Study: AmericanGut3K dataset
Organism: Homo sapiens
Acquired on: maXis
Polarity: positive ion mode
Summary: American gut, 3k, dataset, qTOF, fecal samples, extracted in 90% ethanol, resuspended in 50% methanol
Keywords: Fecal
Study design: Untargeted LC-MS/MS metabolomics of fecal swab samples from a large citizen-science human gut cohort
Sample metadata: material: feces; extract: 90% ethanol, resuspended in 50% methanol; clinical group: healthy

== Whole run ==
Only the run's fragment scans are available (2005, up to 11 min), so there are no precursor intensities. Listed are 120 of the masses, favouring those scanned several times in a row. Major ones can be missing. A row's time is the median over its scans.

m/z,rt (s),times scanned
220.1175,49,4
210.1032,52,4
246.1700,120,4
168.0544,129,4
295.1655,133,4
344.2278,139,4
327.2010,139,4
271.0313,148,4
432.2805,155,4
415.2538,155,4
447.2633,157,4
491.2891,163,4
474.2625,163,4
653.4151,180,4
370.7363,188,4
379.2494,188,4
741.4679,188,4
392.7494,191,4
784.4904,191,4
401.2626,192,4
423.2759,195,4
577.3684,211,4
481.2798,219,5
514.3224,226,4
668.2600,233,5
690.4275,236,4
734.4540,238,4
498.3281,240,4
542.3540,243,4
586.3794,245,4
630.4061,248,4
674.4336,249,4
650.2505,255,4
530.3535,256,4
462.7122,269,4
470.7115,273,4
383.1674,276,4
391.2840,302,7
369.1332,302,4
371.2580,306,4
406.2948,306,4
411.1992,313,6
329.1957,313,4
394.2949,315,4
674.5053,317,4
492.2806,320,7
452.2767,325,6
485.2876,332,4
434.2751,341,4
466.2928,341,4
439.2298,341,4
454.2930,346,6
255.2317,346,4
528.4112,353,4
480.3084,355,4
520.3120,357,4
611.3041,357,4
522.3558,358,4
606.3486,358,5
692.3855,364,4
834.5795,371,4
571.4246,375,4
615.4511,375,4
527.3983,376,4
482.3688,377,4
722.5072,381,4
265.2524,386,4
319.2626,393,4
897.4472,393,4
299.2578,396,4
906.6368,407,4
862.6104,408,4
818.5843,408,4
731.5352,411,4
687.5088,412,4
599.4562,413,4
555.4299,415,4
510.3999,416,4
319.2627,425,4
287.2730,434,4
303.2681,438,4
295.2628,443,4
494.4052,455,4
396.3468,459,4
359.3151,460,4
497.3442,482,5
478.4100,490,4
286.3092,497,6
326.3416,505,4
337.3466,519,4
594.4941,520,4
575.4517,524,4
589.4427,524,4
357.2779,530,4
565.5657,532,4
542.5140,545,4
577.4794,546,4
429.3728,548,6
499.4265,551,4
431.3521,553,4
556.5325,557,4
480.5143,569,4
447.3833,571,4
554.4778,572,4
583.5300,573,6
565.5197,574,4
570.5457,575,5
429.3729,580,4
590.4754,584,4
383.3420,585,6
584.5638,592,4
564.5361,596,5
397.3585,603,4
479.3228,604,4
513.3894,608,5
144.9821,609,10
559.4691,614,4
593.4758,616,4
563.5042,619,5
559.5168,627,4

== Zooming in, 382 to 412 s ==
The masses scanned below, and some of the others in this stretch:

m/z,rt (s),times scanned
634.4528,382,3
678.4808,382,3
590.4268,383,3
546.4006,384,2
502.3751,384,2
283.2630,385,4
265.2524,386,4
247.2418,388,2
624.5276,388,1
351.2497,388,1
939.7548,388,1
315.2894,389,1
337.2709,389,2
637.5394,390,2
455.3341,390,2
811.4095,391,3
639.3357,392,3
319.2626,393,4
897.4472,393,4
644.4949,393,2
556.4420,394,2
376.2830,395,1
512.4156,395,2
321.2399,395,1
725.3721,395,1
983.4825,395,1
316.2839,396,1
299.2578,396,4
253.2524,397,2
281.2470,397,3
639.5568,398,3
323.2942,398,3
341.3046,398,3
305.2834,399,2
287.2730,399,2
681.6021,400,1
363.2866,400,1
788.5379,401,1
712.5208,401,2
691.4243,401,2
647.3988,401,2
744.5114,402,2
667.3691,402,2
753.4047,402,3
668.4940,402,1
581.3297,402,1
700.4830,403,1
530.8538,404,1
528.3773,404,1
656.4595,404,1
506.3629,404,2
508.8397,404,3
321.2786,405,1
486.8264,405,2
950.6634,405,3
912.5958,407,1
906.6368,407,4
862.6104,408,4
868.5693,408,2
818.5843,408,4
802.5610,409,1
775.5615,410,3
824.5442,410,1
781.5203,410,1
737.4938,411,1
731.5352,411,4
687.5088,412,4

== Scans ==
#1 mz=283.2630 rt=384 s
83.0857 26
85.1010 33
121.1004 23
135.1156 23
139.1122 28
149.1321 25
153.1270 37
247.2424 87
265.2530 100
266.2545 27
The ion is C18H35O2+.
Annotated peaks: 83.0857 C6H11+; 85.1010 C6H13+; 121.1004 C9H13+; 135.1156 C10H15+; 139.1122 C9H15O+; 149.1321 C11H17+; 153.1270 C10H17O+; 247.2424 C18H31+; 265.2530 C18H33O+

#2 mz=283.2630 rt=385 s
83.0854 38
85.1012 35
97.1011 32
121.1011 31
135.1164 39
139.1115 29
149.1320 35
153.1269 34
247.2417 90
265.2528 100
The ion is C18H35O2+.
Annotated peaks: 83.0854 C6H11+; 85.1012 C6H13+; 97.1011 C7H13+; 121.1011 C9H13+; 135.1164 C10H15+; 139.1115 C9H15O+; 149.1320 C11H17+; 153.1269 C10H17O+; 247.2417 C18H31+; 265.2528 C18H33O+

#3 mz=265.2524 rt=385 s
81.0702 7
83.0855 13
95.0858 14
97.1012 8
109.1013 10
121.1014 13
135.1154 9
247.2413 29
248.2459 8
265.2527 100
The ion is C18H33O+. Likely class: Fatty Acyls.
Annotated peaks: 81.0702 C6H9+; 83.0855 C6H11+; 95.0858 C7H11+; 97.1012 C7H13+; 109.1013 C8H13+; 121.1014 C9H13+; 247.2413 C18H31+; 265.2527 C18H33O+ (precursor)

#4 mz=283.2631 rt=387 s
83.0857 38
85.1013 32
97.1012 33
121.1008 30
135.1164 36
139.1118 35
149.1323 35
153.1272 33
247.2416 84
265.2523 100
The ion is C18H35O2+.
Annotated peaks: 83.0857 C6H11+; 85.1013 C6H13+; 97.1012 C7H13+; 121.1008 C9H13+; 135.1164 C10H15+; 139.1118 C9H15O+; 149.1323 C11H17+; 153.1272 C10H17O+; 247.2416 C18H31+; 265.2523 C18H33O+

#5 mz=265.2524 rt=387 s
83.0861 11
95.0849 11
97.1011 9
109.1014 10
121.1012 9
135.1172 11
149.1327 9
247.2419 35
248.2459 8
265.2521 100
The ion is C18H33O+. Likely class: Fatty Acyls.
Annotated peaks: 83.0861 C6H11+; 95.0849 C7H11+; 97.1011 C7H13+; 109.1014 C8H13+; 121.1012 C9H13+; 135.1172 C10H15+; 149.1327 C11H17+; 247.2419 C18H31+; 265.2521 C18H33O+ (precursor)

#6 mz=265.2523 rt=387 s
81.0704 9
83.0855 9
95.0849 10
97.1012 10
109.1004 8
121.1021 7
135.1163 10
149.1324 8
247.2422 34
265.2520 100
The ion is C18H33O+. Likely class: Fatty Acyls.
Annotated peaks: 81.0704 C6H9+; 83.0855 C6H11+; 95.0849 C7H11+; 97.1012 C7H13+; 109.1004 C8H13+; 135.1163 C10H15+; 149.1324 C11H17+; 247.2422 C18H31+; 265.2520 C18H33O+ (precursor)

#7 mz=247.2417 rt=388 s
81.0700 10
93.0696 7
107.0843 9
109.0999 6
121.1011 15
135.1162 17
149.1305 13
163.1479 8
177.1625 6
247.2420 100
The ion is C18H31+. A better scan would help confirm this.
Annotated peaks: 81.0700 C6H9+; 93.0696 C7H9+; 121.1011 C9H13+; 135.1162 C10H15+; 163.1479 C12H19+; 177.1625 C13H21+; 247.2420 C18H31+ (precursor)

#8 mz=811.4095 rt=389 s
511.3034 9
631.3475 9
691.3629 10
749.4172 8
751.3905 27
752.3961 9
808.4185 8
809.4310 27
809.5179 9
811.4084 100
Ion formula probably C41H63O16+. A better scan would help confirm this.

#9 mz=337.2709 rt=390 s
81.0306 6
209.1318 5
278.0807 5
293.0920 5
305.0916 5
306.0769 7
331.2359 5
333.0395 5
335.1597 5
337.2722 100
The ion is C19H38NaO3+. This ion alone may not settle the call.

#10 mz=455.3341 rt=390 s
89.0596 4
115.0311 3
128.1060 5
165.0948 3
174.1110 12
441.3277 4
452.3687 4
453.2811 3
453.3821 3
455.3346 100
Low-mass fragments fit 89.0596 C4H9O2+. Often a marker: 89.0596 (polyethylene glycol unit); isomers are possible.

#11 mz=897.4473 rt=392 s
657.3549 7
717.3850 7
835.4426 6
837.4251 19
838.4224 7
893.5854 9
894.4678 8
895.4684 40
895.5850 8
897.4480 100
Ion formula probably C43H70NaO18+. A better scan would help confirm this.

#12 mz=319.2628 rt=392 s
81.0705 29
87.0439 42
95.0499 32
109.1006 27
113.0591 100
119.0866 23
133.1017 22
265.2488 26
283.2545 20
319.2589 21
The ion is C21H35O2+.
Ranked candidates for C21H34O2 [M+H]+: 3alpha-hydroxy-5alpha-pregnan-20-one, CC(=O)C1CCC2C3CCC4CC(O)CCC4(C)C3CCC12C 25%; CC(=O)OC1CCC2C3CCC4CCCCC4(C)C3CCC12C 8%; COC(=O)C1(C)CCCC2(C)C3CCC(C(C)C)=CC3CCC12 6%; CC(=O)OC1CC2C3CCC4CCCCC4(C)C3CCC2(C)C1 3%; not listed 58%
Annotated peaks: 81.0705 C6H9+; 87.0439 C4H7O2+; 95.0499 C6H7O+; 109.1006 C8H13+; 113.0591 C6H9O2+; 133.1017 C10H13+; 319.2589 C21H35O2+ (precursor)

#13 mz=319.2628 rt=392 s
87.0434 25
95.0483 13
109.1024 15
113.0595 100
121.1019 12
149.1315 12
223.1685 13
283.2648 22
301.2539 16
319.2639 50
The ion is C21H35O2+.
Annotated peaks: 87.0434 C4H7O2+; 95.0483 C6H7O+; 113.0595 C6H9O2+; 121.1019 C9H13+; 149.1315 C11H17+; 223.1685 C14H23O2+; 319.2639 C21H35O2+ (precursor)

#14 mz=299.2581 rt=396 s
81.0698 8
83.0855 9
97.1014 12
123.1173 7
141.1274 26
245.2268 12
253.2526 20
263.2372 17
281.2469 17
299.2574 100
The ion is C18H35O3+. Likely class: Fatty Acyls.
Annotated peaks: 81.0698 C6H9+; 83.0855 C6H11+; 97.1014 C7H13+; 123.1173 C9H15+; 141.1274 C9H17O+; 245.2268 C18H29+; 253.2526 C17H33O+; 263.2372 C18H31O+; 281.2469 C18H33O2+; 299.2574 C18H35O3+ (precursor)

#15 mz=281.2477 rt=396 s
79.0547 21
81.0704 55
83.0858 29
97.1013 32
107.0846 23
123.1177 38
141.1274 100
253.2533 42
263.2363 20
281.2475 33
The ion is C18H33O2+.
Annotated peaks: 79.0547 C6H7+; 81.0704 C6H9+; 83.0858 C6H11+; 97.1013 C7H13+; 107.0846 C8H11+; 141.1274 C9H17O+; 263.2363 C18H31O+; 281.2475 C18H33O2+ (precursor)

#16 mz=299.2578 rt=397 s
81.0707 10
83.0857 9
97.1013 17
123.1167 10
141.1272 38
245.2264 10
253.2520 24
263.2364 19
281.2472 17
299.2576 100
The ion is C18H35O3+. Likely class: Fatty Acyls.
Annotated peaks: 81.0707 C6H9+; 83.0857 C6H11+; 97.1013 C7H13+; 123.1167 C9H15+; 141.1272 C9H17O+; 245.2264 C18H29+; 253.2520 C17H33O+; 263.2364 C18H31O+; 281.2472 C18H33O2+; 299.2576 C18H35O3+ (precursor)

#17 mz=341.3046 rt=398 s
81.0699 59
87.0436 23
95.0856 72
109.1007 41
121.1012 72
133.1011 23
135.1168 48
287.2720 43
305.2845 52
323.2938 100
Likely formula C21H40O3 ([M+H]+, ion C21H41O3+).
Ranked candidates for C21H40O3 [M+H]+: henicosa-12,15-diene-1,2,4-triol, CCCCCC=CCC=CCCCCCCCC(O)CC(O)CO 27%; henicosa-12,15-diene-1,2,3-triol, CCCCCC=CCC=CCCCCCCCCC(O)C(O)CO 5%; not listed 68%
Annotated peaks: 81.0699 C6H9+; 87.0436 C4H7O2+; 95.0856 C7H11+; 109.1007 C8H13+; 121.1012 C9H13+; 133.1011 C10H13+; 135.1168 C10H15+; 287.2720 C21H35+; 323.2938 C21H39O2+

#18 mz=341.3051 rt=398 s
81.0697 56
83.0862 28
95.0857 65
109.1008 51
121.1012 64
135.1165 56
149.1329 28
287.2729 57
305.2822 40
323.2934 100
Likely formula C21H40O3 ([M+H]+, ion C21H41O3+).
Ranked candidates for C21H40O3 [M+H]+: henicosa-12,15-diene-1,2,4-triol, CCCCCC=CCC=CCCCCCCCC(O)CC(O)CO 27%; henicosa-12,15-diene-1,2,3-triol, CCCCCC=CCC=CCCCCCCCCC(O)C(O)CO 5%; not listed 68%
Annotated peaks: 81.0697 C6H9+; 83.0862 C6H11+; 95.0857 C7H11+; 109.1008 C8H13+; 121.1012 C9H13+; 135.1165 C10H15+; 149.1329 C11H17+; 287.2729 C21H35+; 323.2934 C21H39O2+

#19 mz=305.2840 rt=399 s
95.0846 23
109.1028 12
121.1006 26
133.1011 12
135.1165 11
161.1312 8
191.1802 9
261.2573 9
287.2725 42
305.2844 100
Appears at about the same time as scan 17, and the two masses fit one molecule, C21H40O3, as [M+H]+ there and [M+H-2H2O]+ here. The ion is then C21H37O+.
Annotated peaks: 95.0846 C7H11+; 121.1006 C9H13+; 133.1011 C10H13+; 135.1165 C10H15+; 261.2573 C19H33+; 287.2725 C21H35+; 305.2844 C21H37O+ (precursor)

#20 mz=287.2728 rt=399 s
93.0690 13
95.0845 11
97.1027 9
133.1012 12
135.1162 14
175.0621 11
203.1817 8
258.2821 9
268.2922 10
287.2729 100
The ion is C21H35+.

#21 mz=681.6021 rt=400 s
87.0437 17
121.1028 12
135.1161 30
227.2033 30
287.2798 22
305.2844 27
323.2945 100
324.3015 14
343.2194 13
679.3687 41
Elutes with scan 17, and the two masses fit one molecule, C21H40O3, as [M+H]+ there and [2M+H]+ here. So this ion is probably C42H81O6+.
Annotated peaks: 87.0437 C4H7O2+; 135.1161 C10H15+; 305.2844 C21H37O+; 323.2945 C21H39O2+

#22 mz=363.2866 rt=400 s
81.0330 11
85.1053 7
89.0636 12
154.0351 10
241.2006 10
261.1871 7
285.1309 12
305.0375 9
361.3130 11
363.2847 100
Appears at about the same time as scan 17, and together they fit one molecule, C21H40O3, as [M+H]+ there and [M+Na]+ here. The ion is then C21H40NaO3+.

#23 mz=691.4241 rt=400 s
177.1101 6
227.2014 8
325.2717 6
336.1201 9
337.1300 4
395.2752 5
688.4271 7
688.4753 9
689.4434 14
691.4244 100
Ion formula probably C33H64NaO13+. This ion alone may not settle the call.

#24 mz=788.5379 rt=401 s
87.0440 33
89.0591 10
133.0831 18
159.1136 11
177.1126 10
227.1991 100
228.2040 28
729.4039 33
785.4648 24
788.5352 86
The ion is C38H78NO15+. A better scan would help confirm this.

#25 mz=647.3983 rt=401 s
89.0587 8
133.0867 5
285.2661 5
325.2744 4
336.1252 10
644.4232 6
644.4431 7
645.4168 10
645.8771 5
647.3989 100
Not annotated.

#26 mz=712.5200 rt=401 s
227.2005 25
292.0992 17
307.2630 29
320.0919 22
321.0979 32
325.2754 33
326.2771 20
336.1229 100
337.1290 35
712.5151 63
Ion formula probably C36H74NO12+. A better scan would help confirm this.

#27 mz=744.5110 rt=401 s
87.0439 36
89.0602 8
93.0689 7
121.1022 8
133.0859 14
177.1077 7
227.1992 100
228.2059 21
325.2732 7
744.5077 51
Ion formula probably C36H74NO14+. A better scan would help confirm this.
Annotated peaks: 87.0439 C4H7O2+; 89.0602 C4H9O2+; 93.0689 C7H9+; 133.0859 C6H13O3+; 227.1992 C14H27O2+; 325.2732 C20H37O3+; 744.5077 C36H74NO14+ (precursor)

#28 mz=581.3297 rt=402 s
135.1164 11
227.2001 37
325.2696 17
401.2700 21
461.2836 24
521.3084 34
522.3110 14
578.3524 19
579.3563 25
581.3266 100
Neutral losses: C2H4O2 to 521.3084. Low-mass fragments fit 135.1164 C10H15+.

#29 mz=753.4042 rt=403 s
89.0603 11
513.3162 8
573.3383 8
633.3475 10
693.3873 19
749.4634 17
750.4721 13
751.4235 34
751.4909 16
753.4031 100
Neutral losses: C6H12O6 to 573.3383.

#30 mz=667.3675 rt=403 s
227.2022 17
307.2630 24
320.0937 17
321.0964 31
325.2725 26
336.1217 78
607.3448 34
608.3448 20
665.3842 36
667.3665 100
Neutral losses: C2H4O2 to 607.3448.

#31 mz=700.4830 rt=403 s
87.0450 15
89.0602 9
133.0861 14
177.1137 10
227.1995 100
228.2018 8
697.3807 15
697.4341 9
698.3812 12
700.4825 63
Likely CCCCCCCCCCCC(=O)OCCOCCOCCOCCOCCOCCOCCOCCOCCOCCOC(C)=O or a close isomer (C34H66O13, [M+NH4]+). Likely class: Fatty Acyls.
Annotated peaks: 89.0602 C4H9O2+; 133.0861 C6H13O3+; 177.1137 C11H15NO+•; 227.1995 C14H27O2+; 700.4825 C34H70NO13+ (precursor)

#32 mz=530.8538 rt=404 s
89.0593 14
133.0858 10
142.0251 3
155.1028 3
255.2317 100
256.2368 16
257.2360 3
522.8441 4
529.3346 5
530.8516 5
Low-mass fragments fit 133.0858 C6H13O3+, 89.0593 C4H9O2+.

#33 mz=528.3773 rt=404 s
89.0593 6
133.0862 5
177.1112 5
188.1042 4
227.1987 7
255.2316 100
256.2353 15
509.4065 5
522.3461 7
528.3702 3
Low-mass fragments fit 133.0862 C6H13O3+, 89.0593 C4H9O2+.

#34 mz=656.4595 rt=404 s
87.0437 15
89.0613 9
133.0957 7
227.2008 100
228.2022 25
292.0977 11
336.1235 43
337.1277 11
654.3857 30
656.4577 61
The ion is C32H66NO12+. A better scan would help confirm this.

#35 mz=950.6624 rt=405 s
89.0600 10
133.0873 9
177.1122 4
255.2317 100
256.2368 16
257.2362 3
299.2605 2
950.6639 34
Likely CCCCCCCCCCCCCC(=O)OCCOCCOCCOCCOCCOCCOCCOCCOCCOCCOCCOCCOCCOCCOCCOCCO or a close isomer (C46H92O18, [M+NH4]+). Likely class: Fatty Acyls.
Annotated peaks: 89.0600 C4H9O2+; 255.2317 C16H31O2+; 950.6639 C46H96NO18+ (precursor)

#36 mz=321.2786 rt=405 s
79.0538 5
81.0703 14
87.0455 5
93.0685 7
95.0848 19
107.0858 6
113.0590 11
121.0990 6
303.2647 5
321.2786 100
Tentatively the lipid FA 21:3 (C21H36O2, [M+H]+).
Annotated peaks: 79.0538 C6H7+; 81.0703 C6H9+; 95.0848 C7H11+; 107.0858 C8H11+; 113.0590 C6H9O2+; 321.2786 C21H37O2+ (precursor)

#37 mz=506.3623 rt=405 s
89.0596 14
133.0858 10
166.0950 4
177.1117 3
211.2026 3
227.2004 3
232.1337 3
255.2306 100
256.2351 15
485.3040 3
Low-mass fragments fit 133.0858 C6H13O3+, 89.0596 C4H9O2+.

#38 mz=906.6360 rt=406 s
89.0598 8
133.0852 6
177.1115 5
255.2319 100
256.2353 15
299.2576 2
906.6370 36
Likely CCCCCCCCCCCCCC(=O)OCCOCCOCCOCCOCCOCCOCCOCCOCCOCCOCCOCCOCCOCCOCCO or a close isomer (C44H88O17, [M+NH4]+). Likely class: Fatty Acyls.
Annotated peaks: 89.0598 C4H9O2+; 133.0852 C6H13O3+; 177.1115 C8H17O4+; 255.2319 C16H31O2+; 906.6370 C44H92NO17+ (precursor)

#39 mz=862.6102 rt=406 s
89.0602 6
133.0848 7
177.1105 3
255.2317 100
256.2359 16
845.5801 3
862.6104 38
Likely CCCCCCCCCCCCCC(=O)OCCOCCOCCOCCOCCOCCOCCOCCOCCOCCOCCOCCOCCOCCO or a close isomer (C42H84O16, [M+NH4]+). Likely class: Fatty Acyls.
Annotated peaks: 89.0602 C4H9O2+; 133.0848 C6H13O3+; 255.2317 C16H31O2+; 862.6104 C42H88NO16+ (precursor)

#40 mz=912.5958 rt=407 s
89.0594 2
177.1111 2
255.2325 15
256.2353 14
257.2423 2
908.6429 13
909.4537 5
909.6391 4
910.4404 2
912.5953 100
Ion formula probably C49H87NO12P+. A better scan would help confirm this.

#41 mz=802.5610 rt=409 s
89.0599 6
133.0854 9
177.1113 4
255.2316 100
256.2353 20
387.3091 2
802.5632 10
Low-mass fragments fit 133.0854 C6H13O3+, 89.0599 C4H9O2+.

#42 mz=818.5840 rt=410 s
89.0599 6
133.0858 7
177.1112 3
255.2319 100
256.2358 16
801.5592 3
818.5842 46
Likely CCCCCCCCCCCCCC(=O)OCCOCCOCCOCCOCCOCCOCCOCCOCCOCCOCCOCCOCCO or a close isomer (C40H80O15, [M+NH4]+). Likely class: Fatty Acyls.
Annotated peaks: 89.0599 C4H9O2+; 133.0858 C6H13O3+; 255.2319 C16H31O2+; 818.5842 C40H84NO15+ (precursor)

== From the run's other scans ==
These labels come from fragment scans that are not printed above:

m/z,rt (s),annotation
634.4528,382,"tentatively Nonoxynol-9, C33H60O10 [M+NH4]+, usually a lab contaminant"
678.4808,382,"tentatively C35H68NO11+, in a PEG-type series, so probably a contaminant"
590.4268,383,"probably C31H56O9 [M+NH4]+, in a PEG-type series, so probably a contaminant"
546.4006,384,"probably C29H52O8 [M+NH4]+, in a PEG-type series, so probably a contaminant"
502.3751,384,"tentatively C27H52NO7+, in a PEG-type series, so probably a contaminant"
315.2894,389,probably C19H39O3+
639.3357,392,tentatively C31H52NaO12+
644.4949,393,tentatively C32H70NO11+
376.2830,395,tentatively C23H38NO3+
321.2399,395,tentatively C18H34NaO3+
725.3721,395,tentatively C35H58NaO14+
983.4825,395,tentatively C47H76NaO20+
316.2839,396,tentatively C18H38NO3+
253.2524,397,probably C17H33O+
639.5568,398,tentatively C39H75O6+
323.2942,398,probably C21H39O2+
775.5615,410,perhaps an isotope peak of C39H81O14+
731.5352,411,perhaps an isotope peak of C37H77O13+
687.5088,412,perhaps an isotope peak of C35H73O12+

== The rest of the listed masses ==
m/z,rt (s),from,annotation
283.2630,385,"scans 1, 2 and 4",C18H35O2+
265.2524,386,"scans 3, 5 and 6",C18H33O+
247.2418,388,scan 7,probably C18H31+
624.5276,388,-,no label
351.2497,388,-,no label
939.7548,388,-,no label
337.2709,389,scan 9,probably C19H38NaO3+
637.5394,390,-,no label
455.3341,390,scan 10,no label
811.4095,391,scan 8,tentatively C41H63O16+
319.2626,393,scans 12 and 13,C21H35O2+
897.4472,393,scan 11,tentatively C43H70NaO18+
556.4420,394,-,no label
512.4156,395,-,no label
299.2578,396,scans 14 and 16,C18H35O3+
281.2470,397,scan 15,C18H33O2+
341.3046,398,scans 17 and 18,probably C21H40O3 [M+H]+
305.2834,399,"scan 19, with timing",probably [M+H-2H2O]+ of the molecule that gives 341.3046 (C21H40O3)
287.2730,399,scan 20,probably C21H35+
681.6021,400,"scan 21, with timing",probably [2M+H]+ of the molecule that gives 341.3046 (C21H40O3)
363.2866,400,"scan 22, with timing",probably [M+Na]+ of the molecule that gives 341.3046 (C21H40O3)
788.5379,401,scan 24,probably C38H78NO15+
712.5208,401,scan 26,tentatively C36H74NO12+
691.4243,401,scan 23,tentatively C33H64NaO13+
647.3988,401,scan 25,no label
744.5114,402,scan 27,tentatively C36H74NO14+
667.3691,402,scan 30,no label
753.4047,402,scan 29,no label
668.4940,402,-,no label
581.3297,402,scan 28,no label
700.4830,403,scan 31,"likely CCCCCCCCCCCC(=O)OCCOCCOCCOCCOCCOCCOCCOCCOCCOCCOC(C)=O or an isomer, C34H66O13 [M+NH4]+, usually a lab contaminant"
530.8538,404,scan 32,no label
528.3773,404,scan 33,no label
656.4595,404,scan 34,probably C32H66NO12+
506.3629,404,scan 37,no label
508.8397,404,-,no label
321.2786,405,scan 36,"tentatively FA 21:3, C21H36O2 [M+H]+"
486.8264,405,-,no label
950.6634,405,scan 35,"likely CCCCCCCCCCCCCC(=O)OCCOCCOCCOCCOCCOCCOCCOCCOCCOCCOCCOCCOCCOCCOCCOCCO or an isomer, C46H92O18 [M+NH4]+, usually a lab contaminant"
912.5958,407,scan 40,tentatively C49H87NO12P+
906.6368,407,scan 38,"likely CCCCCCCCCCCCCC(=O)OCCOCCOCCOCCOCCOCCOCCOCCOCCOCCOCCOCCOCCOCCOCCO or an isomer, C44H88O17 [M+NH4]+, usually a lab contaminant"
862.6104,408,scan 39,"likely CCCCCCCCCCCCCC(=O)OCCOCCOCCOCCOCCOCCOCCOCCOCCOCCOCCOCCOCCOCCO or an isomer, C42H84O16 [M+NH4]+, usually a lab contaminant"
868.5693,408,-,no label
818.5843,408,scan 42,"likely CCCCCCCCCCCCCC(=O)OCCOCCOCCOCCOCCOCCOCCOCCOCCOCCOCCOCCOCCO or an isomer, C40H80O15 [M+NH4]+, usually a lab contaminant"
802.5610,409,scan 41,no label
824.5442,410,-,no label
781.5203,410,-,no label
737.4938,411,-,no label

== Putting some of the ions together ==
- At 398 s, 4 masses probably come from one molecule, C21H40O3: 341.3046 [M+H]+, 363.2866 [M+Na]+, 305.2834 [M+H-2H2O]+ and 681.6021 [2M+H]+.